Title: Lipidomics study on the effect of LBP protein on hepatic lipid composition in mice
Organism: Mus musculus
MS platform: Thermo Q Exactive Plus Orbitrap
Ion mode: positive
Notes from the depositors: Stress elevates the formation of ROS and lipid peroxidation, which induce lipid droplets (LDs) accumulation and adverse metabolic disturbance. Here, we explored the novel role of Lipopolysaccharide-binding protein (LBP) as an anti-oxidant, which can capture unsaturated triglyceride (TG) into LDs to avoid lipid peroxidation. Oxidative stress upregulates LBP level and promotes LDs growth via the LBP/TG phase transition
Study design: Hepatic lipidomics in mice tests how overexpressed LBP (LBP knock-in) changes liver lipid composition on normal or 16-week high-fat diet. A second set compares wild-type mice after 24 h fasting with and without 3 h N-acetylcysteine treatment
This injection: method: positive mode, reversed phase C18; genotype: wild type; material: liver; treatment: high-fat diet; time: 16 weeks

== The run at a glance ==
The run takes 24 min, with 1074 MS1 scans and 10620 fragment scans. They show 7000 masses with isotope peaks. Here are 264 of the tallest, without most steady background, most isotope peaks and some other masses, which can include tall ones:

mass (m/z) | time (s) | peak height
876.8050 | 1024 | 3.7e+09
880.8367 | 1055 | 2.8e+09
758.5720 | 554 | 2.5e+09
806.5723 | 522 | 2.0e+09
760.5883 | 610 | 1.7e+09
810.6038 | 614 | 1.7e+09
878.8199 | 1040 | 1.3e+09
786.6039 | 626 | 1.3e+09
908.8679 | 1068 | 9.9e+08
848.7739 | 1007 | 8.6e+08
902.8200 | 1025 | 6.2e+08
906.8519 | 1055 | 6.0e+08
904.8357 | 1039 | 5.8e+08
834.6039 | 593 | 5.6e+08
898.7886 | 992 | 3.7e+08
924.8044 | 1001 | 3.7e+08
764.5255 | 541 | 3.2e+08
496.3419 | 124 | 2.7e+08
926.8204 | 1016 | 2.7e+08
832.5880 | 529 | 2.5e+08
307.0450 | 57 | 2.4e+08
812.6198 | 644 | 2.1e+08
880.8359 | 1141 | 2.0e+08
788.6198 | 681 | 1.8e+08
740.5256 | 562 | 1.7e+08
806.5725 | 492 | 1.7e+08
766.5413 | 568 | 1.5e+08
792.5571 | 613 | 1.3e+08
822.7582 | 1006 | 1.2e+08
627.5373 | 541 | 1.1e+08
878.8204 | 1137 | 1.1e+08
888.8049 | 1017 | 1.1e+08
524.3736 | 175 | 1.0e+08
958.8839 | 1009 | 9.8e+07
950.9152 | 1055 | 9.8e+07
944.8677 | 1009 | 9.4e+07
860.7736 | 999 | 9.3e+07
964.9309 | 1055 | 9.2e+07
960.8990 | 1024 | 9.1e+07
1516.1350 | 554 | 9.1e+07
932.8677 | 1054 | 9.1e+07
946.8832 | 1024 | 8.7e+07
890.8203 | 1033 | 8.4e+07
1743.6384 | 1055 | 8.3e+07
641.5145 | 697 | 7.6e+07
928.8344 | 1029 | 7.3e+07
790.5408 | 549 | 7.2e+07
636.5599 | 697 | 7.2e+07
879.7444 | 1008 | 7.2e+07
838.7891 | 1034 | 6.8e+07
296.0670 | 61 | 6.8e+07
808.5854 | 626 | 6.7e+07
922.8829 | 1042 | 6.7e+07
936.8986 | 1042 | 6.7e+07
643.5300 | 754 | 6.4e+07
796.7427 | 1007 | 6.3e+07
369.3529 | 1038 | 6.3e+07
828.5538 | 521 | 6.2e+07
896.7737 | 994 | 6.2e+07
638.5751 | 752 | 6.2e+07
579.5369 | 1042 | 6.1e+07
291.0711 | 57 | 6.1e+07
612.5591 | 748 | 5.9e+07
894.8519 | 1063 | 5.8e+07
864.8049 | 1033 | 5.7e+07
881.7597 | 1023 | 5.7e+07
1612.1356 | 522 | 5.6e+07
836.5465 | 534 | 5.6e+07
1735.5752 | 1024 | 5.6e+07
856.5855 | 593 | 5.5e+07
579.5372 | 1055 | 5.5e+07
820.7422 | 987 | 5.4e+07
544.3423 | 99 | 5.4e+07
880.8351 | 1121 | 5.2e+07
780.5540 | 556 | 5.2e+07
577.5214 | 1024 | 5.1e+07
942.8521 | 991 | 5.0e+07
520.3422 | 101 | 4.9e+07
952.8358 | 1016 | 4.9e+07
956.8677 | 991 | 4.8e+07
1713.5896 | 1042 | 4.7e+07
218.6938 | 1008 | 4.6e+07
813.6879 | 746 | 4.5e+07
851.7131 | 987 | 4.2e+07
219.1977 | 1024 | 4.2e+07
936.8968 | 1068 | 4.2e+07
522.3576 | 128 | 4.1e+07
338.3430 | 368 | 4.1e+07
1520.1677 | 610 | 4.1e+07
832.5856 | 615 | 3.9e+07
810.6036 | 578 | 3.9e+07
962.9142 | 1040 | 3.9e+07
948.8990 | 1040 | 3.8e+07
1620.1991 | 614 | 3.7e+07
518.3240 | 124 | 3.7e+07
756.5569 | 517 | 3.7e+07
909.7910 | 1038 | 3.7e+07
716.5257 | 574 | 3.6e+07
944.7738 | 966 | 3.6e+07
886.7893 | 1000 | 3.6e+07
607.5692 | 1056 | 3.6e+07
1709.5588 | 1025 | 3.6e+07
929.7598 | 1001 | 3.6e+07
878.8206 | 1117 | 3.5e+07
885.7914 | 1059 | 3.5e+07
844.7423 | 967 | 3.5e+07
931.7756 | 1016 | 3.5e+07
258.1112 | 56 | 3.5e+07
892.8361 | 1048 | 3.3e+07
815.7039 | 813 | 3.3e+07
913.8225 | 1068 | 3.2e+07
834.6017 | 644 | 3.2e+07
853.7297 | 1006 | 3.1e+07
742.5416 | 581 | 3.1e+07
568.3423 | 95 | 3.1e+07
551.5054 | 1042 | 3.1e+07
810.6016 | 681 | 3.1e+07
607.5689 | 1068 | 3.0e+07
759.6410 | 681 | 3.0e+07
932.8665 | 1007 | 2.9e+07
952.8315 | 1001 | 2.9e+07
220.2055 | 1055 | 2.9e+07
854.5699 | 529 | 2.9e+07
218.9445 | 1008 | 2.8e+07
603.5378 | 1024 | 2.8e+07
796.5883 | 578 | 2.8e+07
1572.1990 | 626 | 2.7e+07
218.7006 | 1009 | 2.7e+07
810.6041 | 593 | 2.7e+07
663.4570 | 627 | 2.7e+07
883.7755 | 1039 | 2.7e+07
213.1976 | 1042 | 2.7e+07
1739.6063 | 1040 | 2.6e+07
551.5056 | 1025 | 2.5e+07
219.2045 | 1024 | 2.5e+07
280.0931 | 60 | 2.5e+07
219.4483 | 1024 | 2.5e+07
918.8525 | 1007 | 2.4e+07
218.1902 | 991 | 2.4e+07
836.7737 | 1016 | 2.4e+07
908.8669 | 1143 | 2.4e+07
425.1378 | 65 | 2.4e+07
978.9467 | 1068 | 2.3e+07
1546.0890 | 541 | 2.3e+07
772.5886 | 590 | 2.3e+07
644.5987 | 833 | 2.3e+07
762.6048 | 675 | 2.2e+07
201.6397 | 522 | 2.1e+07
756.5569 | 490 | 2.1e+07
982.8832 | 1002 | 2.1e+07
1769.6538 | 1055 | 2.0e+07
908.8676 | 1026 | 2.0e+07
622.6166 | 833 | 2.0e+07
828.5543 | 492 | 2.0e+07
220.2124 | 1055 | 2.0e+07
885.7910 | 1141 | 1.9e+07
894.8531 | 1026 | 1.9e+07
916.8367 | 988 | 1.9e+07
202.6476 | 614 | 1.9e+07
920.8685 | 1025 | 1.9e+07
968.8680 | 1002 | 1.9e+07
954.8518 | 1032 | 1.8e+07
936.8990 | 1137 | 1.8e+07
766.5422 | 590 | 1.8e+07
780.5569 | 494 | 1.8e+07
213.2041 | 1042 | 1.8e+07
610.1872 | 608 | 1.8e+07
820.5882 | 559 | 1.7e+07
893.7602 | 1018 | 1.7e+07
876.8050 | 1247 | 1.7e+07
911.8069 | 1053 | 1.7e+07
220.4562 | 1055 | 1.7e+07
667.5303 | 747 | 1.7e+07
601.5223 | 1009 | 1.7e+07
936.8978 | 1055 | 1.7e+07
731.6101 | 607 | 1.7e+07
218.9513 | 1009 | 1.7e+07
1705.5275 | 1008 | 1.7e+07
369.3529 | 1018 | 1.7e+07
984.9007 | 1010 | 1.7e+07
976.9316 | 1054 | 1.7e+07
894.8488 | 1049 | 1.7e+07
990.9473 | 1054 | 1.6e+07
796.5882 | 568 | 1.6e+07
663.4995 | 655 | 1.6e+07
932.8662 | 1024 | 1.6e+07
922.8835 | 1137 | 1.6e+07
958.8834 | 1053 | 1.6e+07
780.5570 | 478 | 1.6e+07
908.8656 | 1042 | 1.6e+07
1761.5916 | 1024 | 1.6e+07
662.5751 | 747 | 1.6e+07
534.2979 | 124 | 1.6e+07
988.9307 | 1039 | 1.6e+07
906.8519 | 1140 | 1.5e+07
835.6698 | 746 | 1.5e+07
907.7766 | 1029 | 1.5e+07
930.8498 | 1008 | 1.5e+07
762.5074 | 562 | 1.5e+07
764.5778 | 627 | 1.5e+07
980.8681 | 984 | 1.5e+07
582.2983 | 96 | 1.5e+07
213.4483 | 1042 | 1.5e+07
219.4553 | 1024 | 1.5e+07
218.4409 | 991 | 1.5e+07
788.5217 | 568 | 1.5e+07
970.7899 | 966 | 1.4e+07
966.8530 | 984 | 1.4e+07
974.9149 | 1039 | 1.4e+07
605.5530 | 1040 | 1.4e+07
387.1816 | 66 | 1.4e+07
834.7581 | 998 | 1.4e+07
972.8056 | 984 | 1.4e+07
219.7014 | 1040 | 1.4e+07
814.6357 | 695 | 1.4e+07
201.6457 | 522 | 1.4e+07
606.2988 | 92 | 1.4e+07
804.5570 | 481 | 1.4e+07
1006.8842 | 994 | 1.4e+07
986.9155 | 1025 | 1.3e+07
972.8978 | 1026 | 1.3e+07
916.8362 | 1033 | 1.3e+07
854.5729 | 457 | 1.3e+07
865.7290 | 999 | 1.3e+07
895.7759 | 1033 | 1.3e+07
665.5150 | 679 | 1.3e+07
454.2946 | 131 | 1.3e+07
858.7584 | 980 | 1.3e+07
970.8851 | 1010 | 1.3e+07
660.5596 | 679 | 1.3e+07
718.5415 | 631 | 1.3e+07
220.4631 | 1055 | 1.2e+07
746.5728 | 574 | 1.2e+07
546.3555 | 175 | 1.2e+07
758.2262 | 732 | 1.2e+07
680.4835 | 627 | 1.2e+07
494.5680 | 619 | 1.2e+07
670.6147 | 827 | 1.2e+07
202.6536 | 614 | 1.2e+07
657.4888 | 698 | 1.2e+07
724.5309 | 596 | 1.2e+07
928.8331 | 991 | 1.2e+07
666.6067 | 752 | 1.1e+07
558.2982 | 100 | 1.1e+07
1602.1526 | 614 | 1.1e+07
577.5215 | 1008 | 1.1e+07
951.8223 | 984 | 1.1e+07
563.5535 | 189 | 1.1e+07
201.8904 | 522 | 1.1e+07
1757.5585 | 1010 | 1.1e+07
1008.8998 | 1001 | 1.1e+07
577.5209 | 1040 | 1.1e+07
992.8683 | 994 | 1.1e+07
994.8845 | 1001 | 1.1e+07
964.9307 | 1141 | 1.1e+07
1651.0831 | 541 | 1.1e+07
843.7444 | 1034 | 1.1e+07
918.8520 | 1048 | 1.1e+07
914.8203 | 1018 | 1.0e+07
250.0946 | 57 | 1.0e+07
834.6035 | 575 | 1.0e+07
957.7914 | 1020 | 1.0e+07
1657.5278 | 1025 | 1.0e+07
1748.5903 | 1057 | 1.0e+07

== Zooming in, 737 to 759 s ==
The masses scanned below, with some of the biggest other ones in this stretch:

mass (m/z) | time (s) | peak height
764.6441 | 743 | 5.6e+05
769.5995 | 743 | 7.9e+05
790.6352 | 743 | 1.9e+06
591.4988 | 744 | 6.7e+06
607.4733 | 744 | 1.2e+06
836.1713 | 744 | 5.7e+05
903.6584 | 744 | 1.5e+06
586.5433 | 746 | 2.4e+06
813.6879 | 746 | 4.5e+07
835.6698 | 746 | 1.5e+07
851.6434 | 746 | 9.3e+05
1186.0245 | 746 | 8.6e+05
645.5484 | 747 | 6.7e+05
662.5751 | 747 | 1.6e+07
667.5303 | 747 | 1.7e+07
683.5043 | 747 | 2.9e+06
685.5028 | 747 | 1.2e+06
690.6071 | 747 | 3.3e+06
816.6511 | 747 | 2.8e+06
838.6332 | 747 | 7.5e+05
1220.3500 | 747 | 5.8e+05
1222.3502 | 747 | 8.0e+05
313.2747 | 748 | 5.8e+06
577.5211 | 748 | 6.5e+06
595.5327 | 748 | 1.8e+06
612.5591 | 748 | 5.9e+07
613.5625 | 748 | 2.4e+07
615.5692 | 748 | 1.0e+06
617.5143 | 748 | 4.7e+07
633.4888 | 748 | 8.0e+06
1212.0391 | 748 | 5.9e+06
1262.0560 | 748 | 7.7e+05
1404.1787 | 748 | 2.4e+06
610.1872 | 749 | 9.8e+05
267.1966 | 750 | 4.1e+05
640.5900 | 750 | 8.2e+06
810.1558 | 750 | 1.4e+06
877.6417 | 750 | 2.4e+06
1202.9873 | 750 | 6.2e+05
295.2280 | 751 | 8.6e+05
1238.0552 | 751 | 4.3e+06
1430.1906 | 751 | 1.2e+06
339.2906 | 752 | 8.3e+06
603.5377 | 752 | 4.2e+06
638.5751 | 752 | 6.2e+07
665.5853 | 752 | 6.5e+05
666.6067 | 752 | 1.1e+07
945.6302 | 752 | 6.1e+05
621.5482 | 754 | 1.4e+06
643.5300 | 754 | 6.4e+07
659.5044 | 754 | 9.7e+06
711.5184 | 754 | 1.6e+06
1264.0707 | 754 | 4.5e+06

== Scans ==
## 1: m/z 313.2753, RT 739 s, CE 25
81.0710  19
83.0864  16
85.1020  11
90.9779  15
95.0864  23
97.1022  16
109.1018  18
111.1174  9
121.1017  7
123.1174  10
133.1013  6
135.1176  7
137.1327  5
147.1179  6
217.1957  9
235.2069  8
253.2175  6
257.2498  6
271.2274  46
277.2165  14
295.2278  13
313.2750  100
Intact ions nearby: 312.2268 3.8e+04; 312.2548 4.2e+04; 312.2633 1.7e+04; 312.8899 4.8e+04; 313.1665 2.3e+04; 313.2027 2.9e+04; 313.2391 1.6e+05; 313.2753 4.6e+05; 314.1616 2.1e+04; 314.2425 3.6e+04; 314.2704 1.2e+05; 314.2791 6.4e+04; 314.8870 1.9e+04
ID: The ion is C19H37O3+. Possibly formed in the source. Confidence 0.99.
Peak assignments:
- 313.2750: precursor
- 257.2498: C16H33O2+ loss of C3H4O
- 253.2175: C16H29O2+ loss of C3H8O
- 235.2069: C16H27O+
- 147.1179: C11H15+
- 137.1327: C10H17+
- 135.1176: C10H15+
- 133.1013: C10H13+
- 123.1174: C9H15+
- 121.1017: C9H13+
- 111.1174: C8H15+
- 109.1018: C8H13+
- 97.1022: C7H13+
- 95.0864: C7H11+
- 85.1020: C6H13+
- 83.0864: C6H11+
- 81.0710: C6H9+

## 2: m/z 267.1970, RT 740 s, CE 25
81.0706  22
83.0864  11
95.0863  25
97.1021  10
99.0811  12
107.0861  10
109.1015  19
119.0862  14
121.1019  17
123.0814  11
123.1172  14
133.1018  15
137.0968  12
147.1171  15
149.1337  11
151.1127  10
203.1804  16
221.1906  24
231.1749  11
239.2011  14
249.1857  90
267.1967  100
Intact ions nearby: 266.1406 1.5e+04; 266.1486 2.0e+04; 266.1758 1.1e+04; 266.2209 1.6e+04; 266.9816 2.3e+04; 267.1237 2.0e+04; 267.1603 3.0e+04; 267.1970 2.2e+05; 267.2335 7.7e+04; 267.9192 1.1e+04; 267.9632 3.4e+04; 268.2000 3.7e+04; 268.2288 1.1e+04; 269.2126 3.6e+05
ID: The ion is C16H27O3+. Confidence 1.00.
Peak assignments:
- 267.1967: precursor
- 203.1804: C15H23+ loss of CH2O2 + H2O
- 151.1127: C10H15O+
- 149.1337: C11H17+
- 147.1171: C11H15+
- 137.0968: C9H13O+
- 133.1018: C10H13+
- 123.1172: C9H15+
- 123.0814: C8H11O+
- 121.1019: C9H13+
- 119.0862: C9H11+
- 109.1015: C8H13+
- 107.0861: C8H11+
- 99.0811: C6H11O+
- 97.1021: C7H13+
- 95.0863: C7H11+
- 83.0864: C6H11+
- 81.0706: C6H9+

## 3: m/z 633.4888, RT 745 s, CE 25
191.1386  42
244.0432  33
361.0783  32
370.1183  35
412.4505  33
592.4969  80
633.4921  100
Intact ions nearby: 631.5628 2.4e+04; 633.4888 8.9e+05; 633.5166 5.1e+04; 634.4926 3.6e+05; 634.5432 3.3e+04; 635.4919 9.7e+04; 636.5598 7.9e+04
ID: The ion is C37H70KO5+. This ion alone may not settle the call. Much of the strong signal is not assigned to this ion.

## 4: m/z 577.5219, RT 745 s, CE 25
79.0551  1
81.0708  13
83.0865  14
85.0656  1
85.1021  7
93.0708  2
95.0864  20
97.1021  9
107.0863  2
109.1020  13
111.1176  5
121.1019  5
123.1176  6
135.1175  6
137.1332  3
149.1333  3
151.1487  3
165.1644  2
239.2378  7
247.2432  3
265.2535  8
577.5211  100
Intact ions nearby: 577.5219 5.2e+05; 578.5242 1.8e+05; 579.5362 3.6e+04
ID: The ion is C37H69O4+. Confidence 1.00. Likely class: Glycerolipids.
Peak assignments:
- 577.5211: precursor
- 247.2432: C18H31+
- 165.1644: C12H21+
- 151.1487: C11H19+
- 149.1333: C11H17+
- 137.1332: C10H17+
- 135.1175: C10H15+
- 123.1176: C9H15+
- 121.1019: C9H13+
- 111.1176: C8H15+
- 109.1020: C8H13+
- 107.0863: C8H11+
- 97.1021: C7H13+
- 95.0864: C7H11+
- 93.0708: C7H9+
- 85.1021: C6H13+
- 85.0656: C5H9O+
- 83.0865: C6H11+
- 81.0708: C6H9+
- 79.0551: C6H7+

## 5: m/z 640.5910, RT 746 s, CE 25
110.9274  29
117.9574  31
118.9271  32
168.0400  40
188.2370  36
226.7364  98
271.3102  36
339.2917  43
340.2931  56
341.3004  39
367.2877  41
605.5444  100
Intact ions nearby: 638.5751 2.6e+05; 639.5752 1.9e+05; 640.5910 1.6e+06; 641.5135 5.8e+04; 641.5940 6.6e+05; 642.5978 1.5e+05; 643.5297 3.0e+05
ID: Tentative composition C39H78NO5+. Much of the strong signal is not assigned to this ion.

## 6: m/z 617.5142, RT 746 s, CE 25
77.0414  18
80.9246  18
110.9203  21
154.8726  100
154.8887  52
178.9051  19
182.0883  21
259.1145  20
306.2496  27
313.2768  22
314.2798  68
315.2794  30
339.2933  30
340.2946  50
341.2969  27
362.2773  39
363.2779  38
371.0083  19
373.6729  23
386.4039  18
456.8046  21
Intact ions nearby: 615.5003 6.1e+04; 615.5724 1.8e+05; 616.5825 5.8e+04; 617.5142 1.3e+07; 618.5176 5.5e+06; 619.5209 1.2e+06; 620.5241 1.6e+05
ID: Elutes with scan 3, and together they fit one molecule, C37H70O5, as [M+K]+ there and [M+Na]+ here. The ion is then C37H70NaO5+.

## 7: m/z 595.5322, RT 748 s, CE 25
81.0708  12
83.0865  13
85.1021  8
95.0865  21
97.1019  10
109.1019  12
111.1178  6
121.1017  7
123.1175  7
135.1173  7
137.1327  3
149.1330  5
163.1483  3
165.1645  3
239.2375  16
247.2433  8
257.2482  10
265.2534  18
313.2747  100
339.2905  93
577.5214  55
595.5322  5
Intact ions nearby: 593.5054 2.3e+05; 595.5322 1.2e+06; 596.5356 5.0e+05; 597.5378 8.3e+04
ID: Comes out with scan 3, and the two masses fit one molecule, C37H70O5, as [M+K]+ there and [M+H]+ here. The ion is then C37H71O5+.

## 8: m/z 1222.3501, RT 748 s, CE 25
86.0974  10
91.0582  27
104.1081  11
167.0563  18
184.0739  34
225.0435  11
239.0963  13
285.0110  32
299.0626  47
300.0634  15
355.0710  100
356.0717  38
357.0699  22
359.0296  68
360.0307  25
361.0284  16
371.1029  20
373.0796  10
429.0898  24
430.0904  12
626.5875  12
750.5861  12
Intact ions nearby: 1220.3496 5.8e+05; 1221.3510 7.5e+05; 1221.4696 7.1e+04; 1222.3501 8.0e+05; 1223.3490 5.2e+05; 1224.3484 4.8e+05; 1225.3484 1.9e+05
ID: Likely siloxane background ion. Confidence 0.95.

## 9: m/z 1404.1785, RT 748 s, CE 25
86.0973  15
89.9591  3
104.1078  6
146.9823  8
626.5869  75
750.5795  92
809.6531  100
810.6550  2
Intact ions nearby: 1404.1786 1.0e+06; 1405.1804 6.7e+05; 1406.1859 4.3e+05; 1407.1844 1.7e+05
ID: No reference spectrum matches. No formula scored well. Low-mass fragments fit 104.1078 C5H14NO+, 86.0973 C5H12N+. Commonly read as 86.0973 (leucine or isoleucine immonium), though other structures fit.

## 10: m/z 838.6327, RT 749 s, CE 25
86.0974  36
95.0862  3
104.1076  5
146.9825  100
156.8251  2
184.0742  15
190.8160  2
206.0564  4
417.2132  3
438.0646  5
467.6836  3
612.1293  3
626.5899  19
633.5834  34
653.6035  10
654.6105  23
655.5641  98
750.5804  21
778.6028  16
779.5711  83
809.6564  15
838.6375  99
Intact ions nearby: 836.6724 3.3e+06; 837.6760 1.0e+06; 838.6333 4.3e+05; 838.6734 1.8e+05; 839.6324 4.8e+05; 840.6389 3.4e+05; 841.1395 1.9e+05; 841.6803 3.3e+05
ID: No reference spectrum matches. No formula scored well. Low-mass fragments fit 104.1076 C5H14NO+, 86.0974 C5H12N+.

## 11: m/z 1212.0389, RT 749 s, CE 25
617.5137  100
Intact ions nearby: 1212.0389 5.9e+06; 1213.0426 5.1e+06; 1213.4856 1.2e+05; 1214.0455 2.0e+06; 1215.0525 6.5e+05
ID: Appears at about the same time as scan 3, and together they fit one molecule, C37H70O5, as [M+K]+ there and [2M+Na]+ here. So this ion is probably C74H140NaO10+.

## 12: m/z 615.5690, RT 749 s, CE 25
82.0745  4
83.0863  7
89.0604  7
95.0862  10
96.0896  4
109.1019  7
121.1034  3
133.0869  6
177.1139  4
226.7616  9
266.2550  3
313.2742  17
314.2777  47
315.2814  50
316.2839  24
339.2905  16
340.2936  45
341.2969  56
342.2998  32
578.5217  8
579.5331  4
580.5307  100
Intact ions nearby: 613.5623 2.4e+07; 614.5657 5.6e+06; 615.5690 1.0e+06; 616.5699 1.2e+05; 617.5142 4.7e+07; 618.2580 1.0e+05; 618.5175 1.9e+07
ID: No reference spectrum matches. No formula scored well. Low-mass fragments fit 133.0869 C6H13O3+, 109.1019 C8H13+, 95.0862 C7H11+, 89.0604 C4H9O2+, 83.0863 C6H11+.

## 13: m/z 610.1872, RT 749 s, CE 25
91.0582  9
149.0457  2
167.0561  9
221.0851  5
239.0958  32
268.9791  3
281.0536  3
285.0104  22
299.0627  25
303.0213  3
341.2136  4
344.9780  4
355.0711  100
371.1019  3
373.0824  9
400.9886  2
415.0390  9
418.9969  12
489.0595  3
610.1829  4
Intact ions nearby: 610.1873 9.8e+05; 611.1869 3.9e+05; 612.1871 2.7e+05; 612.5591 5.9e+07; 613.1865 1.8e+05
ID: Likely siloxane background ion. Confidence 0.95.

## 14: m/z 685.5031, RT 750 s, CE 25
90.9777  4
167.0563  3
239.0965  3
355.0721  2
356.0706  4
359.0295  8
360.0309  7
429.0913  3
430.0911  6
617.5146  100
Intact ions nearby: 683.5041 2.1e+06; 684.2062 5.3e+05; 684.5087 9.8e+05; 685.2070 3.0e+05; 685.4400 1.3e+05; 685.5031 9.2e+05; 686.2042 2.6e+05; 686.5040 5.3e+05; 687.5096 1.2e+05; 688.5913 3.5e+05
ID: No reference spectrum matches. Ranked ion formulas (unconfirmed): C37H69N2O9+ 0.36.

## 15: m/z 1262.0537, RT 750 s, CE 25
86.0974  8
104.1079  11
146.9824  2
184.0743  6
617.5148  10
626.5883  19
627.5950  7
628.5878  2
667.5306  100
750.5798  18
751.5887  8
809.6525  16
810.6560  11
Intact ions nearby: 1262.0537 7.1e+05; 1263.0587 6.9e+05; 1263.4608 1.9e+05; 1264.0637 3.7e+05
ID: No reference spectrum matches. No formula scored well. Low-mass fragments fit 104.1079 C5H14NO+, 86.0974 C5H12N+.

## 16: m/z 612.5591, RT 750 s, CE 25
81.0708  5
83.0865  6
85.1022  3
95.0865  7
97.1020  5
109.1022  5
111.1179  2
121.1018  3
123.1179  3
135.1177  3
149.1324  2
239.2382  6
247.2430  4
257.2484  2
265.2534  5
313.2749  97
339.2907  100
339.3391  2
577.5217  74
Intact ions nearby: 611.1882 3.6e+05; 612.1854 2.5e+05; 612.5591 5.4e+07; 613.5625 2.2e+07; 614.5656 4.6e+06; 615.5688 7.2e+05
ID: Appears at about the same time as scan 3, and the two masses fit one molecule, C37H70O5, as [M+K]+ there and [M+NH4]+ here. Fragments are those of a diacylglycerol. Mass fits DG 16:0_18:1, C37H70O5, as [M+NH4]+.
Peak assignments:
- 577.5217: C37H69O4+ loss of H2O + NH3
- 239.2382: C16H31O+
- 109.1022: C8H13+
- 97.1020: C7H13+
- 95.0865: C7H11+
- 83.0865: C6H11+
- 81.0708: C6H9+

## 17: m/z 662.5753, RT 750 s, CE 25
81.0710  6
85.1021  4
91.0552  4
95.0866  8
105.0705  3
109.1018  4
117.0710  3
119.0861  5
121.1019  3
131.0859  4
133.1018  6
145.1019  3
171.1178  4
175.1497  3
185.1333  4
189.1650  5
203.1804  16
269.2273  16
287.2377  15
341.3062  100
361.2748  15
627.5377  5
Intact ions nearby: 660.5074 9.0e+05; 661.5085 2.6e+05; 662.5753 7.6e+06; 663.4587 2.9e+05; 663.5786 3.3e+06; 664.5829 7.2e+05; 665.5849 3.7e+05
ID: Lipid: DG 18:0_20:4 (C41H72O5, [M+NH4]+).
Peak assignments:
- 627.5377: C41H71O4+ loss of H2O + NH3
- 203.1804: C15H23+
- 189.1650: C14H21+
- 133.1018: C10H13+
- 119.0861: C9H11+
- 109.1018: C8H13+
- 95.0866: C7H11+
- 85.1021: C6H13+
- 81.0710: C6H9+

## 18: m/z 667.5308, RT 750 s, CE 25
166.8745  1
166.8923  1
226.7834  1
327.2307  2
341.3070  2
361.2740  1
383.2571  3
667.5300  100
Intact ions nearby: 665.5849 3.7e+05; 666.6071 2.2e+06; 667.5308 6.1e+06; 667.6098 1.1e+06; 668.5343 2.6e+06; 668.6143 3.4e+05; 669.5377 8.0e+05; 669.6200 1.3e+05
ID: Appears at about the same time as scan 17, and together they fit one molecule, C41H72O5, as [M+NH4]+ there and [M+Na]+ here. The ion is then C41H72NaO5+.

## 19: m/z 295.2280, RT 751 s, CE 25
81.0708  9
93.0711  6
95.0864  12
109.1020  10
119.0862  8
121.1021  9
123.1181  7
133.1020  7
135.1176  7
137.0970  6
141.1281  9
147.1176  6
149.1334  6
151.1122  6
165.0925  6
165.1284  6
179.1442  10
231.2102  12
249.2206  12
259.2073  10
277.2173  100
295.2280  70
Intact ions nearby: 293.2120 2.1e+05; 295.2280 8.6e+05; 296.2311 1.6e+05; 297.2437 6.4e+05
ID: Ion C18H31O3+, likely [M+H]+ of C18H30O3; structure open.

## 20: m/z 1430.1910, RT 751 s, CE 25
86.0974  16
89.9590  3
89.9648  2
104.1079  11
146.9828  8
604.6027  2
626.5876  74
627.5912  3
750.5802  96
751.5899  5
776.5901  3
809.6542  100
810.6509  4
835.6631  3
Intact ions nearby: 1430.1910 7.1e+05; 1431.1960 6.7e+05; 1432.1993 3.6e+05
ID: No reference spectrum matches. No formula scored well. Low-mass fragments fit 104.1079 C5H14NO+, 86.0974 C5H12N+.

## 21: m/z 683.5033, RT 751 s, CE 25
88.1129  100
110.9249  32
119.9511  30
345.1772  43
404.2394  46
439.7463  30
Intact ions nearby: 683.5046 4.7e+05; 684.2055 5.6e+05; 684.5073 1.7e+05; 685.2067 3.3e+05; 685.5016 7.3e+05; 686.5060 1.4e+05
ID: Appears at about the same time as scan 17, and the two masses fit one molecule, C41H72O5, as [M+NH4]+ there and [M+K]+ here. So this ion is probably C41H72KO5+.

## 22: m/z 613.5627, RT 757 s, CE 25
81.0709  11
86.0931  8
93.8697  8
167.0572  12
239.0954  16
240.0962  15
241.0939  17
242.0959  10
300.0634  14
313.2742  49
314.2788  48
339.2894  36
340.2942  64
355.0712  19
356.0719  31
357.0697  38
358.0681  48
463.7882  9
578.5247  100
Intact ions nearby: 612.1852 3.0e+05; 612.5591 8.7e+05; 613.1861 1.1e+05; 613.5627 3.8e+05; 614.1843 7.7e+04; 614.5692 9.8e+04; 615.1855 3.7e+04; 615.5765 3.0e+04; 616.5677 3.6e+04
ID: The ion is C37H74NO5+. The selected precursor is its M+1 isotope peak.

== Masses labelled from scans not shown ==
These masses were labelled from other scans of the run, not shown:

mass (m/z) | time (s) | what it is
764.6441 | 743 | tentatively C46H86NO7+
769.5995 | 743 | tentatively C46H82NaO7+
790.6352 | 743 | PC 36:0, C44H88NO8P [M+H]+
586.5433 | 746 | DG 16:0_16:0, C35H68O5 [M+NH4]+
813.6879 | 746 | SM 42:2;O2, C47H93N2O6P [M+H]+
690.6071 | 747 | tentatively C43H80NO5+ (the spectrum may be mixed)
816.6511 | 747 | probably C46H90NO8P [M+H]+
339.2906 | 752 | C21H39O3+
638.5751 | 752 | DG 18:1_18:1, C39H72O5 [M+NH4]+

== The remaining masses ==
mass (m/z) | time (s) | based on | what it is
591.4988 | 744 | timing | probably [M+Na]+ of the molecule that gives 586.5433 (DG 16:0_16:0)
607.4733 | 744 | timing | probably [M+K]+ of the molecule that gives 586.5433 (DG 16:0_16:0)
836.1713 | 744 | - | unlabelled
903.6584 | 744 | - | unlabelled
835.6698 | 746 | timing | probably [M+Na]+ of the molecule that gives 813.6879 (SM 42:2;O2)
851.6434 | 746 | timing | probably [M+K]+ of the molecule that gives 813.6879 (SM 42:2;O2)
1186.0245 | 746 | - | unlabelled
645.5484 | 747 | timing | probably [M+H]+ of the molecule that gives 662.5751 (DG 18:0_20:4)
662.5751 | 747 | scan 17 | DG 18:0_20:4, C41H72O5 [M+NH4]+
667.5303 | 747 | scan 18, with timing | probably [M+Na]+ of the molecule that gives 662.5751 (DG 18:0_20:4)
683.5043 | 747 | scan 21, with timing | probably [M+K]+ of the molecule that gives 662.5751 (DG 18:0_20:4)
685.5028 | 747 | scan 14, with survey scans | probably an isotope peak of 683.5043
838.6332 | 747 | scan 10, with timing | probably [M+Na]+ of the molecule that gives 816.6511 (C46H90NO8P)
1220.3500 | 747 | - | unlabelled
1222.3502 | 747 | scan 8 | probably a siloxane background ion
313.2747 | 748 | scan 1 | C19H37O3+
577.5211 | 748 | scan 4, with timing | probably [M+H-H2O]+ of the molecule that gives 612.5591 (DG 16:0_18:1)
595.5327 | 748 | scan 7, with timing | probably [M+H]+ of the molecule that gives 612.5591 (DG 16:0_18:1)
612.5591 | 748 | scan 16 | DG 16:0_18:1, C37H70O5 [M+NH4]+
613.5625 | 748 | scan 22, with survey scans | probably an isotope peak of 612.5591
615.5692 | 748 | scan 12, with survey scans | probably an isotope peak of 612.5591
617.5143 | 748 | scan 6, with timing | probably [M+Na]+ of the molecule that gives 612.5591 (DG 16:0_18:1)
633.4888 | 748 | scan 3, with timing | probably [M+K]+ of the molecule that gives 612.5591 (DG 16:0_18:1)
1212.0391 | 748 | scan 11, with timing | probably [2M+Na]+ of the molecule that gives 612.5591 (DG 16:0_18:1)
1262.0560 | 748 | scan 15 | unlabelled
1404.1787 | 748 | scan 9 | unlabelled
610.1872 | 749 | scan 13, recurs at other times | probably a siloxane background ion (perhaps background, or a peak's tail)
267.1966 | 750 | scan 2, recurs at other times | C16H27O3+ (perhaps background, or a peak's tail)
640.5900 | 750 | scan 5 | tentatively C39H78NO5+ (the spectrum may be mixed)
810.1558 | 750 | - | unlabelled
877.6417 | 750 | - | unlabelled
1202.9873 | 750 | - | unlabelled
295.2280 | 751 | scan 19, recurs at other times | probably C18H30O3 [M+H]+ (perhaps background, or a peak's tail)
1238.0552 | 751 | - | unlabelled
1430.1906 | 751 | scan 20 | unlabelled
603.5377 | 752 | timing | probably [M+H-H2O]+ of the molecule that gives 638.5751 (DG 18:1_18:1)
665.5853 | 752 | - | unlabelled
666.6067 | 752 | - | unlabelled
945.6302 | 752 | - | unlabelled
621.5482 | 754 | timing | probably [M+H]+ of the molecule that gives 638.5751 (DG 18:1_18:1)
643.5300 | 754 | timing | probably [M+Na]+ of the molecule that gives 638.5751 (DG 18:1_18:1)
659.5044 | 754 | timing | probably [M+K]+ of the molecule that gives 638.5751 (DG 18:1_18:1)
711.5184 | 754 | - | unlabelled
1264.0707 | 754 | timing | probably [2M+Na]+ of the molecule that gives 638.5751 (DG 18:1_18:1)

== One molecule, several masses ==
- At 746 s, 3 masses probably come from one molecule, SM 42:2;O2 (C47H93N2O6P): 813.6879 [M+H]+, 835.6698 [M+Na]+ and 851.6434 [M+K]+.
- At 746 s, 3 masses probably come from one molecule, DG 16:0_16:0 (C35H68O5): 586.5433 [M+NH4]+, 591.4988 [M+Na]+ and 607.4733 [M+K]+.
- At 747 s, 4 masses probably come from one molecule, DG 18:0_20:4 (C41H72O5): 662.5751 [M+NH4]+, 645.5484 [M+H]+, 667.5303 [M+Na]+ and 683.5043 [M+K]+.
- At 747 s, 2 masses probably come from one molecule, C46H90NO8P: 816.6511 [M+H]+ and 838.6332 [M+Na]+.
- At 748 s, 6 masses probably come from one molecule, DG 16:0_18:1 (C37H70O5): 612.5591 [M+NH4]+, 595.5327 [M+H]+, 617.5143 [M+Na]+, 633.4888 [M+K]+, 577.5211 [M+H-H2O]+ and 1212.0391 [2M+Na]+.
- At 752 s, 6 masses probably come from one molecule, DG 18:1_18:1 (C39H72O5): 638.5751 [M+NH4]+, 621.5482 [M+H]+, 643.5300 [M+Na]+, 659.5044 [M+K]+, 603.5377 [M+H-H2O]+ and 1264.0707 [2M+Na]+.